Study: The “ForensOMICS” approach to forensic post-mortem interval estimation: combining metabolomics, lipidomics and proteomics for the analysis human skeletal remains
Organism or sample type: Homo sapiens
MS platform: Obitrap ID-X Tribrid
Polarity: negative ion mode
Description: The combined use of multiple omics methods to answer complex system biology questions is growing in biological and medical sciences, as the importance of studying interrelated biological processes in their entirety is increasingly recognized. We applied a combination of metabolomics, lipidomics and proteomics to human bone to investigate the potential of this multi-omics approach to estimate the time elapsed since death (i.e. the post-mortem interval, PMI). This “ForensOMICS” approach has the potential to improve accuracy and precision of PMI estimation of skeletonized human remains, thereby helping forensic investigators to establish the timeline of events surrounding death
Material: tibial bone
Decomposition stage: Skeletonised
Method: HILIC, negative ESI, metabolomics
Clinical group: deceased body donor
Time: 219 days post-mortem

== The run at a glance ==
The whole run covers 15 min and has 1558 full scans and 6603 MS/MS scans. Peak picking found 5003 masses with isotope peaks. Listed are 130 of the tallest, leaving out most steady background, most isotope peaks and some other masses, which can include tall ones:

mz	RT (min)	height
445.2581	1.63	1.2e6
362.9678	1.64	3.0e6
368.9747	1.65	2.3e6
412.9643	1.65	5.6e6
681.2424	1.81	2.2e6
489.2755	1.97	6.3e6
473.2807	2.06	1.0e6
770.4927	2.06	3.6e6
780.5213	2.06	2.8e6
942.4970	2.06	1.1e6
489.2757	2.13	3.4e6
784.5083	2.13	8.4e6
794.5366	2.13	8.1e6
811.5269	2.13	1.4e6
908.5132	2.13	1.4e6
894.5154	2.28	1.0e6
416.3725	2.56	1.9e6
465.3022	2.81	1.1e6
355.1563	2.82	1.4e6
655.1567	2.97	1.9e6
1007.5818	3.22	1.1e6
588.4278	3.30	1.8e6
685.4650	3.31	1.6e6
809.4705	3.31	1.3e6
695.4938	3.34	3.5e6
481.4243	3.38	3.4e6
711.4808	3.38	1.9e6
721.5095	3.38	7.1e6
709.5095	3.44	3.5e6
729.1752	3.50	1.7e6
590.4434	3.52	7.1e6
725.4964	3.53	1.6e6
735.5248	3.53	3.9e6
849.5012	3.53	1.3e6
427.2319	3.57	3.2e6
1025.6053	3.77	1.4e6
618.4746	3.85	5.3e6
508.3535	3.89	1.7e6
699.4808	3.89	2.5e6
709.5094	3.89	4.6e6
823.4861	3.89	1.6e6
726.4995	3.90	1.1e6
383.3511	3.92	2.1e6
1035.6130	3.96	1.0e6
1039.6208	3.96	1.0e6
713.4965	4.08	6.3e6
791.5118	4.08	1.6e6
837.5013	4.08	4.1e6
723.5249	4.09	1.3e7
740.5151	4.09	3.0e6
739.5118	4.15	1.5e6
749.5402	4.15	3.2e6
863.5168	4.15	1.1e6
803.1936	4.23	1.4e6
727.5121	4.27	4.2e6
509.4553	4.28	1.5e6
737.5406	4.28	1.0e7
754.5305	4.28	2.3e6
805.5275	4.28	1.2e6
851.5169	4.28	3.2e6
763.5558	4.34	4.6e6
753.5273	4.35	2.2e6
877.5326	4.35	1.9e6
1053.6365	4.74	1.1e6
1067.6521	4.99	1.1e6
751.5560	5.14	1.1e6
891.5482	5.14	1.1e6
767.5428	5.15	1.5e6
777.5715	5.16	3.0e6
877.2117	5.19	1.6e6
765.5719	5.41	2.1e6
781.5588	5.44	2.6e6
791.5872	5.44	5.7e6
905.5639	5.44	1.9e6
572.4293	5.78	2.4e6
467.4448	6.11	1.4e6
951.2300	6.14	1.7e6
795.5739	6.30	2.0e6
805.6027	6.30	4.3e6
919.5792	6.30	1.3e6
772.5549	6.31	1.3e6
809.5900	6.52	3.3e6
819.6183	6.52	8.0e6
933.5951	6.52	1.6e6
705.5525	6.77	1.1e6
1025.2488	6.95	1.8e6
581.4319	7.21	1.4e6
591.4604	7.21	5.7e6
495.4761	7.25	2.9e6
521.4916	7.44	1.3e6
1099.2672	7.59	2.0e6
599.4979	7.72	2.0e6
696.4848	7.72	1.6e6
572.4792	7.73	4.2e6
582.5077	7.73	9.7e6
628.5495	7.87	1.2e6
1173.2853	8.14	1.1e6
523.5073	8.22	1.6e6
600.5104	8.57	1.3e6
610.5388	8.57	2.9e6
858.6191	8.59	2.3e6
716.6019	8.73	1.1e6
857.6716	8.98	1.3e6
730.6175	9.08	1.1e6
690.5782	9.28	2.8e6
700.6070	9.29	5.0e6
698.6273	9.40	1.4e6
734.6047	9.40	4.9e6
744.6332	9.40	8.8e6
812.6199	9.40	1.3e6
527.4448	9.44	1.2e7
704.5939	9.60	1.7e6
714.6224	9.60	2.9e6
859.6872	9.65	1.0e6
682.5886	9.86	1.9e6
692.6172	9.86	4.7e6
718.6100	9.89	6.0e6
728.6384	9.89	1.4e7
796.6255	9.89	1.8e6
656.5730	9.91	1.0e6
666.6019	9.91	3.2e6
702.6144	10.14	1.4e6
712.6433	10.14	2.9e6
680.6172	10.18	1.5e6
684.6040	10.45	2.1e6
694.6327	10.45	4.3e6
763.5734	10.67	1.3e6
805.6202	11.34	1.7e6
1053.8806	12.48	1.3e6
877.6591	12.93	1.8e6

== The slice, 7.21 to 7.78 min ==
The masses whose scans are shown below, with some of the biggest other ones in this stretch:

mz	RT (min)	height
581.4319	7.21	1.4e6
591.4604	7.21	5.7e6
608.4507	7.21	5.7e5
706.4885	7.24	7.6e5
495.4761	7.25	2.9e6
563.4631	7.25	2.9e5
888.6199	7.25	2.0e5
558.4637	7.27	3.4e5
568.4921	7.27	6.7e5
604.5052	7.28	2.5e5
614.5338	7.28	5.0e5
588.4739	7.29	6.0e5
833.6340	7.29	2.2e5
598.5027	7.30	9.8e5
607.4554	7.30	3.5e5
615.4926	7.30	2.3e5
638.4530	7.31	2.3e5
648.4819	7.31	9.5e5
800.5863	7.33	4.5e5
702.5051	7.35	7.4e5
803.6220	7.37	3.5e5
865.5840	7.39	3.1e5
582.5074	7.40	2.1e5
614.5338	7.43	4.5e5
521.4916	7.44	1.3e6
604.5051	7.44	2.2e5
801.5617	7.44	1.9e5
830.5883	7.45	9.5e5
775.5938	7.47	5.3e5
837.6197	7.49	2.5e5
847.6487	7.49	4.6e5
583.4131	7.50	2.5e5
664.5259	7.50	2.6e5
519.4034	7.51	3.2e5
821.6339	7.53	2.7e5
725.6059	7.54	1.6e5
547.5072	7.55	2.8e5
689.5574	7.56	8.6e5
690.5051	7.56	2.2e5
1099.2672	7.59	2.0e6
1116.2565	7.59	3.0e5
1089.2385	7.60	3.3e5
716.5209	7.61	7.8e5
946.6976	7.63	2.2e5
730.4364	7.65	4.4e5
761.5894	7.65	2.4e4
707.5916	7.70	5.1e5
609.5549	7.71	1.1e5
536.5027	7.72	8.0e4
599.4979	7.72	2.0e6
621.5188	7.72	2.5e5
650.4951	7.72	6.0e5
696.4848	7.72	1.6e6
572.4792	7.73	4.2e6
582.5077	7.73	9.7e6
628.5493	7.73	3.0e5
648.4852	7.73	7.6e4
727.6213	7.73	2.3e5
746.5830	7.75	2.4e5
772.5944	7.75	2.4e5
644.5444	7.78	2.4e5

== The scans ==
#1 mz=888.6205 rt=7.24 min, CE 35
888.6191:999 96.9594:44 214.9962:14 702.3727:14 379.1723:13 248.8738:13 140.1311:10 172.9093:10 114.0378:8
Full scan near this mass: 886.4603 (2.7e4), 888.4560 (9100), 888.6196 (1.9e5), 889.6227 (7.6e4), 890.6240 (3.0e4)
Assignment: Best ion formula, uncertain: C48H90NO11S-. Confidence 0.55.
Peak formulas, by exact mass: 96.9594 HO4S-; 114.0378 C5H8NS-; 888.6191 C48H90NO11S- precursor

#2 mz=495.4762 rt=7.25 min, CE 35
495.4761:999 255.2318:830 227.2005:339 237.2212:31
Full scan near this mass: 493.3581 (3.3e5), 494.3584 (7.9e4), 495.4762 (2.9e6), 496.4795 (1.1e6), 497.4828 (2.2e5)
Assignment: Ion C32H63O3-, likely [M-H]- of C32H64O3; structure open. Confidence 0.92. Likely class: Fatty Acyls.
Peak formulas, by exact mass: 227.2005 C14H27O2-; 255.2318 C16H31O2-; 495.4761 C32H63O3- precursor
Chance of each structure for C32H64O3 [M-H]-: 12-hydroxyoctadecyl tetradecanoate, CCCCCCCCCCCCCC(=O)OCCCCCCCCCCCC(O)CCCCCC: 0.06; 7-hydroxyoctadecyl tetradecanoate, CCCCCCCCCCCCCC(=O)OCCCCCCC(O)CCCCCCCCCCC: 0.04; none of these: 0.90

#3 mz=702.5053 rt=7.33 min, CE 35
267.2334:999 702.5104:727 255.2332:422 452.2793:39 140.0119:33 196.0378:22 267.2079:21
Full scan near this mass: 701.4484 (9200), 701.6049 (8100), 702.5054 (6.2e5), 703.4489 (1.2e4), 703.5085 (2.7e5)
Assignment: phosphatidylethanolamine; PE 16:0_17:1; C38H74NO8P; [M-H]-.
Peak formulas, by exact mass: 255.2332 C16H31O2-; 267.2334 C17H31O2-; 702.5104 C38H73NO8P- precursor

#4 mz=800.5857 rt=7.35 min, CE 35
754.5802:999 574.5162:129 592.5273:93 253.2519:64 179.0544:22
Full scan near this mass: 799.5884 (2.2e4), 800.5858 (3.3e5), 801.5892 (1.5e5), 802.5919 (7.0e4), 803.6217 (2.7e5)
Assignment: The ion is C44H82NO11-. Confidence 0.98. Likely class: Sphingolipids.
Peak formulas, by exact mass: 253.2519 C17H33O-; 574.5162 C37H68NO3-; 592.5273 C37H70NO4-; 754.5802 C43H80NO9- loss of CH2O2

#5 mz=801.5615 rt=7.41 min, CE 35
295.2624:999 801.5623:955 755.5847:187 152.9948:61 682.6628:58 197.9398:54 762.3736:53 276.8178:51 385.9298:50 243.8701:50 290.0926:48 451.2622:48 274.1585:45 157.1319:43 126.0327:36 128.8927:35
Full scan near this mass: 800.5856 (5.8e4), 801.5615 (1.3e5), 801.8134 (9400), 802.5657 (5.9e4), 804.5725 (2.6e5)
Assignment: Lipid: PG 19:1_19:1 (C44H83O10P, [M-H]-).
Peak formulas, by exact mass: 152.9948 C3H6O5P-; 295.2624 C19H35O2-; 801.5623 C44H82O10P- precursor

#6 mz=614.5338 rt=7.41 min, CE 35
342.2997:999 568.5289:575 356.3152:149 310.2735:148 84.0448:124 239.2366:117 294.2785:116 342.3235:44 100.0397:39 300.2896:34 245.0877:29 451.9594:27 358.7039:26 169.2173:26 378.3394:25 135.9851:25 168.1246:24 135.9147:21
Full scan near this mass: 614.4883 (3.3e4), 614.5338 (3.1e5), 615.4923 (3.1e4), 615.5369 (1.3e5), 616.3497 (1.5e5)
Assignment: The ion is C36H72NO6-. Confidence 1.00. Likely class: Sphingolipids.
Peak formulas, by exact mass: 84.0448 C4H6NO-; 239.2366 C16H31O-; 294.2785 C19H36NO-; 310.2735 C19H36NO2-; 342.2997 C20H40NO3-; 356.3152 C21H42NO3-; 568.5289 C35H70NO4- loss of CH2O2

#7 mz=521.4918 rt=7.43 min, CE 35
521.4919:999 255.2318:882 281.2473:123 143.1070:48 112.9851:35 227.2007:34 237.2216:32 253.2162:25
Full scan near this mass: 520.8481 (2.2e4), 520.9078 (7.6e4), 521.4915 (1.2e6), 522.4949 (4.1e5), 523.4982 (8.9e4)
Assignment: Ion C34H65O3-, likely [M-H]- of C34H66O3; structure open. Confidence 0.98. Likely class: Fatty Acyls.
Peak formulas, by exact mass: 143.1070 C8H15O2-; 255.2318 C16H31O2-; 281.2473 C18H33O2-; 521.4919 C34H65O3- precursor
Chance of each structure for C34H66O3 [M-H]-: [(Z,12R)-12-hydroxyoctadec-9-enyl] hexadecanoate, CCCCCCCCCCCCCCCC(=O)OCCCCCCCCC=CCC(O)CCCCCC: 0.20; 16-hydroxyhexadecyl (Z)-octadec-9-enoate, CCCCCCCCC=CCCCCCCCC(=O)OCCCCCCCCCCCCCCCCO: 0.10; 18-hydroxyoctadecyl (Z)-hexadec-9-enoate, CCCCCCC=CCCCCCCCC(=O)OCCCCCCCCCCCCCCCCCCO: 0.08; hexadecyl (Z,12R)-12-hydroxyoctadec-9-enoate, CCCCCCCCCCCCCCCCOC(=O)CCCCCCCC=CCC(O)CCCCCC: 0.06; none of these: 0.56

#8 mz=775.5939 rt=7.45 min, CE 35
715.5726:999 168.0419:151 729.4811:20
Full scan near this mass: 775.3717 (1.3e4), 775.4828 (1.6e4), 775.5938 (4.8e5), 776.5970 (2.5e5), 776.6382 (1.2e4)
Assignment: Level 3: SM 36:1;O2 | C41H83N2O6P | [M+HCOO]-.
Peak formulas, by exact mass: 168.0419 C4H11NO4P-; 715.5726 C40H80N2O6P- loss of C2H4O2

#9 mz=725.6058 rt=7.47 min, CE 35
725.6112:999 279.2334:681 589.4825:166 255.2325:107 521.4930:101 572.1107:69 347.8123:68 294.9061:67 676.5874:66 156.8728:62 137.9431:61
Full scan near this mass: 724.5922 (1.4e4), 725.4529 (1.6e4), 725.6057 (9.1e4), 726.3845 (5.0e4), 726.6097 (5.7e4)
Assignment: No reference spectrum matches. Tentative formulas, best first: C47H81O5-, score 0.75; C42H81N2O7-, score 0.21. The first would be C47H82O5 as [M-H]-. Under C47H81O5-: assigned product ions: 589.4825 C37H65O5-, 521.4930 C34H65O3-, 279.2334 C18H31O2-, 255.2325 C16H31O2-.

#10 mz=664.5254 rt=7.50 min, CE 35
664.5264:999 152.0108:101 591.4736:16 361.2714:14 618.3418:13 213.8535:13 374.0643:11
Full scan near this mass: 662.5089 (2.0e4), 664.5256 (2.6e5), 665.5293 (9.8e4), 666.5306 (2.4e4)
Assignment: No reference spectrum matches. Tentative formulas, best first: C36H75NO7P-, score 0.51. Under C36H75NO7P-: assigned ions: 591.4736 C33H68O6P-, 361.2714 C23H37O3-, 152.0108 C3H7NO4P-.

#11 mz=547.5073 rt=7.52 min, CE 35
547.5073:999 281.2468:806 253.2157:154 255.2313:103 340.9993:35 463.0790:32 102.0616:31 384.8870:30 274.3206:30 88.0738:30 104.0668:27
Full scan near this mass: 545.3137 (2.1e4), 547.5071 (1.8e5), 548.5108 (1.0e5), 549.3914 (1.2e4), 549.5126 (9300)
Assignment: Ion C36H67O3-, likely [M-H]- of C36H68O3; structure open. Confidence 0.97.
Peak formulas, by exact mass: 253.2157 C16H29O2-; 255.2313 C16H31O2-; 281.2468 C18H33O2-; 547.5073 C36H67O3- precursor

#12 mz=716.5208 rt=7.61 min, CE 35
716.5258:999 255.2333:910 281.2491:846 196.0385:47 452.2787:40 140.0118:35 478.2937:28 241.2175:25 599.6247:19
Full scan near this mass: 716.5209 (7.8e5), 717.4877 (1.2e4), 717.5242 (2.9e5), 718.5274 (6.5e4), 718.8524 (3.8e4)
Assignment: The fragments point to phosphatidylethanolamine: PE 16:0_18:1, C39H76NO8P, [M-H]-. Chain lengths come from the fragments; sn-positions and double-bond positions are open.
Peak formulas, by exact mass: 255.2333 C16H31O2-; 281.2491 C18H33O2-; 452.2787 C21H43NO7P-; 716.5258 C39H75NO8P- precursor

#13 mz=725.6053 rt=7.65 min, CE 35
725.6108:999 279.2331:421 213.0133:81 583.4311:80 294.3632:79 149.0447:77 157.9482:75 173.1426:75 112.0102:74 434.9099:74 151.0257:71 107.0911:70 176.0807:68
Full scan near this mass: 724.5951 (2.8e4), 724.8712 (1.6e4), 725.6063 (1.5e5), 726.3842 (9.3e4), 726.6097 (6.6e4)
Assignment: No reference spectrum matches. Tentative formulas, best first: C42H81N2O7-, score 0.31.

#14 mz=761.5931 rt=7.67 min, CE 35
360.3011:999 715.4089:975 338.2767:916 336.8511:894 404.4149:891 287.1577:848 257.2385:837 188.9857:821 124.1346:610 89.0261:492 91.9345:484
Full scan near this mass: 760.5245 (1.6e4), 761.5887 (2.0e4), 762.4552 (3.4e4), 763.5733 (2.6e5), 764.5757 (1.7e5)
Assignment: The ion is C46H81O8-. This scan alone may not settle the call. Much of the strong signal is not assigned to this ion.

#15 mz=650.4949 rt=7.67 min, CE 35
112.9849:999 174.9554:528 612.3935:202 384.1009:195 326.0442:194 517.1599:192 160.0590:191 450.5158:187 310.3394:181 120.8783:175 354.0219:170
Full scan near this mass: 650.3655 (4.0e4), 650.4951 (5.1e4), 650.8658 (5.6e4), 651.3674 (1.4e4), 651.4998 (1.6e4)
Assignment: The ion is C36H69NNaO7-. Another ion of the same compound would help confirm this. The spectrum may be mixed.

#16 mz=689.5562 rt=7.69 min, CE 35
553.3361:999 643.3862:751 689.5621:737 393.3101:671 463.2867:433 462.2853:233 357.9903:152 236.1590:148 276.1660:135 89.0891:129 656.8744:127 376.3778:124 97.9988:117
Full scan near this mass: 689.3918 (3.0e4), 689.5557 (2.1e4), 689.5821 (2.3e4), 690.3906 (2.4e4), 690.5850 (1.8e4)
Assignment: Best ion formula, uncertain: C38H78N2O6P-. This scan alone may not settle the call. Much of the strong signal is not assigned to this ion. The spectrum may be mixed.

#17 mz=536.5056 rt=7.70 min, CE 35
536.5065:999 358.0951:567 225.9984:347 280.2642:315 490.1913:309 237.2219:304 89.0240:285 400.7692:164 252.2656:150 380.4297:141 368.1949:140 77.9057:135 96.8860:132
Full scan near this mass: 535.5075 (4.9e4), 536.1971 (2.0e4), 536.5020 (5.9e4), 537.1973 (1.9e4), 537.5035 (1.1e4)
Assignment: The ion is C34H66NO3-.

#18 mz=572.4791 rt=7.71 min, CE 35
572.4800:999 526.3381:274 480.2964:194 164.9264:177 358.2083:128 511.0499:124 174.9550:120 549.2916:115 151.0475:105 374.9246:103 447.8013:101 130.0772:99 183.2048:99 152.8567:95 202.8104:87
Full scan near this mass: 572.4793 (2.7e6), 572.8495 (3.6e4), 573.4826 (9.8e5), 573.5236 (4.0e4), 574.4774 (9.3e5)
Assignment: Appears at about the same time as scan 17, and together they fit one molecule, C34H67NO3, as [M-H]- there and [M+Cl]- here. The ion is then C34H67ClNO3-.

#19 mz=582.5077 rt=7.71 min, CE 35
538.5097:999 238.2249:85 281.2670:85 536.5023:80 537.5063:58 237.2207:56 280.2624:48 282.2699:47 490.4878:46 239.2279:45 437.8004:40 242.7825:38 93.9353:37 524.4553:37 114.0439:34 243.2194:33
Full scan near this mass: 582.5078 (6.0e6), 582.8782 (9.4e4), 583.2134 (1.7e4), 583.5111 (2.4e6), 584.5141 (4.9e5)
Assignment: Comes out with scan 17, and together they fit one molecule, C34H67NO3, as [M-H]- there and [M+HCOO]- here. The ion is then C35H68NO5-.

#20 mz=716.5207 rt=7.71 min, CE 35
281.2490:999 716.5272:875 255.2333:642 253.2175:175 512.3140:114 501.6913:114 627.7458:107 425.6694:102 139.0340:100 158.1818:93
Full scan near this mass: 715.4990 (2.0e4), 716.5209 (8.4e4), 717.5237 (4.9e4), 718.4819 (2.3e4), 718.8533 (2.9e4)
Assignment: Tentatively the lipid PE 34:1 (C39H76NO8P, [M-H]-). Confidence 0.52.
Peak formulas, by exact mass: 253.2175 C16H29O2-; 255.2333 C16H31O2-; 281.2490 C18H33O2-; 716.5272 C39H75NO8P- precursor

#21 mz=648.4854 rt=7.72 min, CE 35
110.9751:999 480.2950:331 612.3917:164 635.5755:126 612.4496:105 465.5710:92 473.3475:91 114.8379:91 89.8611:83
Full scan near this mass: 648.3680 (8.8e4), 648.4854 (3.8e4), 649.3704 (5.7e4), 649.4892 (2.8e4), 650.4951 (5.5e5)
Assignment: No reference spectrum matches. Tentative formulas, best first: C35H70NO7S-, score 0.23. The spectrum may be mixed.

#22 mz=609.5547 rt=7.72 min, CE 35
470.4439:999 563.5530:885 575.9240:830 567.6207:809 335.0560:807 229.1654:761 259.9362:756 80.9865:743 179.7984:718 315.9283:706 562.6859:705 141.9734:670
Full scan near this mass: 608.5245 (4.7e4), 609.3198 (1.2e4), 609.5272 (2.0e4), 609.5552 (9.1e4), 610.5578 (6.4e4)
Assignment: Reads as inorganic or metal-containing ion. Confidence 0.65.

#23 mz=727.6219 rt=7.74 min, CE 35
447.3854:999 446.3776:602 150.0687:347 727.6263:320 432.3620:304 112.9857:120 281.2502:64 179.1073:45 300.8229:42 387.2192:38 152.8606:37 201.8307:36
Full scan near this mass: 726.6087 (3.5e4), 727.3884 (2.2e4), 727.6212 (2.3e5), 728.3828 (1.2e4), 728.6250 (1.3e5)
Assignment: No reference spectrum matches. Tentative formulas, best first: C47H83O5-, score 0.73. Under C47H83O5-: fragment formulas: 447.3854 C29H51O3-, 281.2502 C18H33O2-, 179.1073 C11H15O2-.

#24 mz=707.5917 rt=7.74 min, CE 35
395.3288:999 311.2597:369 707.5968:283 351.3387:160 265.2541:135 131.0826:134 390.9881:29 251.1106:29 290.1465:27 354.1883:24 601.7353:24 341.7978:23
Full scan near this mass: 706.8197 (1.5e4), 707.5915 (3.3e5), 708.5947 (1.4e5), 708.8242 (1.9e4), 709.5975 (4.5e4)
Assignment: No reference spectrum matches. Tentative formulas, best first: C42H79N2O6-, score 0.20.

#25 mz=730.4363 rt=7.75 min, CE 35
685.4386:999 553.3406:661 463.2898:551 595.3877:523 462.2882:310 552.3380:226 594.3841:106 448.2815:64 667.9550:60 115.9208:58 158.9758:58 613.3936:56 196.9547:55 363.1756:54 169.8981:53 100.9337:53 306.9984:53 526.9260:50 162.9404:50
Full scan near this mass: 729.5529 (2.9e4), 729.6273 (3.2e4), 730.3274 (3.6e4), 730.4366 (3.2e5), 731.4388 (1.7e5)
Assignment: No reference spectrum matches. Tentative formulas, best first: C37H64NO13-, score 0.50.

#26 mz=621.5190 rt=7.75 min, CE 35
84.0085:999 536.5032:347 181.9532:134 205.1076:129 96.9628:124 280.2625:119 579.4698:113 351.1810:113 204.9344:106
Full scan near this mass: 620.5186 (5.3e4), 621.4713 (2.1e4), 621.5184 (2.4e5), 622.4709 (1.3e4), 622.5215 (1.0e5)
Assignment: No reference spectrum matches. Tentative formulas, best first: C37H69N2O5-, score 0.47. Losses from the precursor: C3H6 to 579.4698.

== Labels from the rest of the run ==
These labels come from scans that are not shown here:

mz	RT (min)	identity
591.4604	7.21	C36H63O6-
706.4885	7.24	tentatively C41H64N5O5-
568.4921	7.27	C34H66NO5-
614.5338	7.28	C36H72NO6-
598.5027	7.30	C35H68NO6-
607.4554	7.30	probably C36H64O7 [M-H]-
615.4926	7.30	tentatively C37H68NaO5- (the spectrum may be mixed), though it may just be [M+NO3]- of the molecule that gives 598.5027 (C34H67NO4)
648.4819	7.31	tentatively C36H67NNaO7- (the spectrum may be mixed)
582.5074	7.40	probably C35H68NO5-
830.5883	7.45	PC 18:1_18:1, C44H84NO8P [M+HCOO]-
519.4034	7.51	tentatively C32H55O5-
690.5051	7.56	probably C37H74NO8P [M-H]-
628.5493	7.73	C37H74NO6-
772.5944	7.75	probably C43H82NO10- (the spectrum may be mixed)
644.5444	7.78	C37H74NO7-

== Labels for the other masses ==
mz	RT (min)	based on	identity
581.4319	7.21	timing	probably [M+Cl]- of the molecule that gives 591.4604 (C35H62O4)
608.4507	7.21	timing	probably [M+NO3]- of the molecule that gives 591.4604 (C35H62O4)
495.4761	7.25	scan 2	probably C32H64O3 [M-H]-
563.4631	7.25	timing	probably [M-H+HCOONa]- of the molecule that gives 495.4761 (C32H64O3)
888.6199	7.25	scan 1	tentatively C48H90NO11S-
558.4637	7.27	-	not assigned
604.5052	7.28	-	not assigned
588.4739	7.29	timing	probably [M+Cl]- of the molecule that gives 598.5027 (C34H67NO4)
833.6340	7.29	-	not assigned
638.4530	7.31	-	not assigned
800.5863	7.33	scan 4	C44H82NO11-
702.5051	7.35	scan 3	PE 16:0_17:1, C38H74NO8P [M-H]-
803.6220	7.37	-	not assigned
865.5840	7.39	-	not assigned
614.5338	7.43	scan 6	C36H72NO6-
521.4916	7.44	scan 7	probably C34H66O3 [M-H]-
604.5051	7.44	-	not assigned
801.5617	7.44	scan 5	PG 19:1_19:1 or its isomer BMP, C44H83O10P [M-H]-
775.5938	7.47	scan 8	SM 36:1;O2, C41H83N2O6P [M+HCOO]-
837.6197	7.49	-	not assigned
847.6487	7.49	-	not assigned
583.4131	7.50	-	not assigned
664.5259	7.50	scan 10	not assigned
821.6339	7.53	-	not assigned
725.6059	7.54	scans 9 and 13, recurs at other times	not assigned (perhaps background, or a peak's tail)
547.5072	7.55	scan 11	probably C36H68O3 [M-H]-
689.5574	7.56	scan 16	tentatively C38H78N2O6P- (the spectrum may be mixed)
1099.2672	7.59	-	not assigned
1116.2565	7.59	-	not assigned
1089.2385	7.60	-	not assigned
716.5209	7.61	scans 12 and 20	PE 16:0_18:1, C39H76NO8P [M-H]-
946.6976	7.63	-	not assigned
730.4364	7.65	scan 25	not assigned
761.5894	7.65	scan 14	probably C46H81O8- (the spectrum may be mixed)
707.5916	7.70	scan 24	not assigned
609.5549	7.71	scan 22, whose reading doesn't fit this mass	not assigned
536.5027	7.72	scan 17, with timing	probably [M-H]- of the molecule that gives 582.5077 (tentatively C34H67NO3)
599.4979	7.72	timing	probably [M+NO3]- of the molecule that gives 582.5077 (tentatively C34H67NO3)
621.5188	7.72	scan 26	not assigned
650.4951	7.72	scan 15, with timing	probably [M+HCOO+HCOONa]- of the molecule that gives 582.5077 (tentatively C34H67NO3)
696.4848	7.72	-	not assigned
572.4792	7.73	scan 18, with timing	probably [M+Cl]- of the molecule that gives 582.5077 (tentatively C34H67NO3)
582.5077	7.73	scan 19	tentatively C35H68NO5-, which with 536.5027, 572.4792, 599.4979 and 650.4951 fits [M+HCOO]- of C34H67NO3
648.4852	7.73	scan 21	not assigned
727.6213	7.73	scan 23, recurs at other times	not assigned (perhaps background, or a peak's tail)
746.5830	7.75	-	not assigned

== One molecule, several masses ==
- At 7.21 min, 3 masses probably come from one molecule, C35H62O4: 591.4604 [M+HCOO]-, 581.4319 [M+Cl]- and 608.4507 [M+NO3]-.
- At 7.25 min, 2 masses probably come from one molecule, C32H64O3: 495.4761 [M-H]- and 563.4631 [M-H+HCOONa]-.
- At 7.30 min, 2 masses probably come from one molecule, C34H67NO4: 598.5027 [M+HCOO]- and 588.4739 [M+Cl]-.
- At 7.73 min, 5 masses probably come from one molecule, C34H67NO3: 582.5077 [M+HCOO]-, 536.5027 [M-H]-, 572.4792 [M+Cl]-, 599.4979 [M+NO3]- and 650.4951 [M+HCOO+HCOONa]-.